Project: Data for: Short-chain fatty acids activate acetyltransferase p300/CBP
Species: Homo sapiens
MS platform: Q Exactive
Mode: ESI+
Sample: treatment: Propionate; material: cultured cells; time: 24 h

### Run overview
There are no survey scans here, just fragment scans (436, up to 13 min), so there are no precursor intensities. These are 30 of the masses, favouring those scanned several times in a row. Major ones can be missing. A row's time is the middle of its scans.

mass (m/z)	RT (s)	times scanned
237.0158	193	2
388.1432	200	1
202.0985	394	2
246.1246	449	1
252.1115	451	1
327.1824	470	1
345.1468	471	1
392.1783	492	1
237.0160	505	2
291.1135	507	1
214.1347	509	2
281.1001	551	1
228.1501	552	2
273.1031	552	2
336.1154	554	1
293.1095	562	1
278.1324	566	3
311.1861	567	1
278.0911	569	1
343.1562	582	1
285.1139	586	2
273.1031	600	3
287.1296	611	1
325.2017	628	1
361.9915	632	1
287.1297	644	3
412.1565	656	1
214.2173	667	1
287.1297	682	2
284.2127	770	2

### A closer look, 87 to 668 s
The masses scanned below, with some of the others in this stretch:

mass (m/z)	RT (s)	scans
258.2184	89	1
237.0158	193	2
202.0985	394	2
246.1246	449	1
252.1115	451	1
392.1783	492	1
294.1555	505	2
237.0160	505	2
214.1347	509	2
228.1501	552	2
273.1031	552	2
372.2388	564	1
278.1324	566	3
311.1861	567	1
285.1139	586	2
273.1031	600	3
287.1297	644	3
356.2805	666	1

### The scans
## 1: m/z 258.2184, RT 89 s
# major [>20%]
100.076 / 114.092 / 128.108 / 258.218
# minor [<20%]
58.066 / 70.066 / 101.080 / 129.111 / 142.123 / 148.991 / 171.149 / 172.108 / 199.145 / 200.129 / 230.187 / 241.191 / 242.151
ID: Likely formula C13H27N3O2 ([M+H]+, ion C13H28N3O2+). (p = 0.84).
Chance of each structure for C13H27N3O2 [M+H]+:
  CCCC(=O)NCCCCNCCCNC(C)=O (in silico): 12%
  CCCC(=O)NCCCNCCCCNC(C)=O (in silico): 7%
  something else: 81%
Assigned peaks:
  58.066: C3H8N+
  70.066: C4H8N+
  100.076: C5H10NO+
  114.092: C6H12NO+
  128.108: C7H14NO+
  142.123: C8H16NO+
  171.149: C9H19N2O+ loss of C4H9NO
  172.108: C7H14N3O2+ loss of C6H14
  199.145: C10H19N2O2+ loss of C3H9N
  230.187: C11H24N3O2+ loss of C2H4
  241.191: C13H25N2O2+ loss of NH3
  258.218: precursor

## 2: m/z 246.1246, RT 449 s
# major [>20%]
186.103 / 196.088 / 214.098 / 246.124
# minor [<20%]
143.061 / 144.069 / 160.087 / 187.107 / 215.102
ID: Likely formula C13H15N3O2 ([M+H]+, ion C13H16N3O2+). (p = 1.00).
Chance of each structure for C13H15N3O2 [M+H]+:
  COC(C)C(=O)NNc1ccc2ccccc2n1 (in silico): 8%
  COC(C)C(=O)NNC=C1C=Nc2ccccc21 (in silico): 4%
  something else: 88%
Assigned peaks:
  143.061: C9H7N2+
  160.087: C9H10N3+ loss of C4H6O2
  186.103: C11H12N3+ loss of C2H4O2
  196.088: C12H10N3+
  214.098: C12H12N3O+ loss of CH4O
  246.124: precursor

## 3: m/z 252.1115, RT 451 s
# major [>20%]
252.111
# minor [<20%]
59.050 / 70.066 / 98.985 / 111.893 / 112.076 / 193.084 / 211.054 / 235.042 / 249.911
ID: Likely formula C13H15N3O ([M+Na]+, ion C13H15N3NaO+). This ion alone may not settle the call. (p = 0.92).
Assigned peaks:
  59.050: C3H7O+
  70.066: C4H8N+
  112.076: C6H10NO+
  252.111: precursor

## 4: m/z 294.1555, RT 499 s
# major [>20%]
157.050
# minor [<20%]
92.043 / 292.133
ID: Composition C12H24NO7+; not identified further. (p = 0.99).
Chance of each structure for C12H20O7 [M+NH4]+:
  Triethyl citrate, CCOC(=O)CC(O)(CC(=O)OCC)C(=O)OCC: 19%
  something else: 81%

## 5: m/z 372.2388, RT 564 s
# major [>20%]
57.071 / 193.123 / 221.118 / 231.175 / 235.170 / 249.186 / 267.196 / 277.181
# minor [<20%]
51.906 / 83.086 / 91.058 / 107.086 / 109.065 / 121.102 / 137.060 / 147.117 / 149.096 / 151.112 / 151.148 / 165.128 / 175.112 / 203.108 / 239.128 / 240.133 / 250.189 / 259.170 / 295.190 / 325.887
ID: Likely formula C19H30O6 ([M+NH4]+, ion C19H34NO6+). (p = 0.93).
Assigned peaks:
  57.071: C4H9+
  83.086: C6H11+
  107.086: C8H11+
  109.065: C7H9O+
  121.102: C9H13+
  137.060: C8H9O2+
  147.117: C11H15+
  149.096: C10H13O+
  151.112: C10H15O+
  151.148: C11H19+
  165.128: C11H17O+
  175.112: C12H15O+
  193.123: C12H17O2+
  203.108: C13H15O2+
  231.175: C16H23O+
  235.170: C15H23O2+
  239.128: C13H19O4+
  249.186: C16H25O2+
  259.170: C17H23O2+
  267.196: C16H27O3+
  277.181: C17H25O3+

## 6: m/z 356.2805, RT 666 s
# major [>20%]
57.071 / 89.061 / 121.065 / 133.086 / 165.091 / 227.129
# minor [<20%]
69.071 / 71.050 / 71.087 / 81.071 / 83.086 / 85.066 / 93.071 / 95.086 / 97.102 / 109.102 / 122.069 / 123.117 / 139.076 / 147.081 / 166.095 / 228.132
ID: Likely formula C20H34O4 ([M+NH4]+, ion C20H38NO4+). (p = 0.98).
Chance of each structure for C20H34O4 [M+NH4]+:
  CC(C)(C)CC(C)(C)c1ccc(OCCOCCOCCO)cc1: 44%
  2-[2-[2-(2,6-ditert-butylphenoxy)ethoxy]ethoxy]ethanol, CC(C)(C)c1cccc(C(C)(C)C)c1OCCOCCOCCO: 6%
  something else: 50%
Assigned peaks:
  57.071: C4H9+
  69.071: C5H9+
  71.050: C4H7O+
  71.087: C5H11+
  81.071: C6H9+
  83.086: C6H11+
  85.066: C5H9O+
  93.071: C7H9+
  95.086: C7H11+
  97.102: C7H13+
  109.102: C8H13+
  121.065: C8H9O+
  123.117: C9H15+
  139.076: C8H11O2+
  147.081: C10H11O+
  165.091: C10H13O2+
  227.129: C12H19O4+

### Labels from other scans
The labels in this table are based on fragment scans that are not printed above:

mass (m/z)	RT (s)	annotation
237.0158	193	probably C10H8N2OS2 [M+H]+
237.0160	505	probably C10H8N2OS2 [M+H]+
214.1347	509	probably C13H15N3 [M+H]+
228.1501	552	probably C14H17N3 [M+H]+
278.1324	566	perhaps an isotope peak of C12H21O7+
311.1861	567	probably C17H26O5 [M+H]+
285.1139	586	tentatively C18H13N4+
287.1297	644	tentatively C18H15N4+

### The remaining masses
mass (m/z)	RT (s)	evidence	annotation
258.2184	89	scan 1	probably C13H27N3O2 [M+H]+
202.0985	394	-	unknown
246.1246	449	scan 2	probably C13H15N3O2 [M+H]+
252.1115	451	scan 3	probably C13H15N3O [M+Na]+
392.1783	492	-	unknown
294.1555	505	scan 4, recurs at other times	C12H24NO7+ (perhaps background, or a peak's tail)
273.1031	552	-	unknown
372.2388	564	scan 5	probably C19H30O6 [M+NH4]+
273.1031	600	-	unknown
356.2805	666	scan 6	probably C20H34O4 [M+NH4]+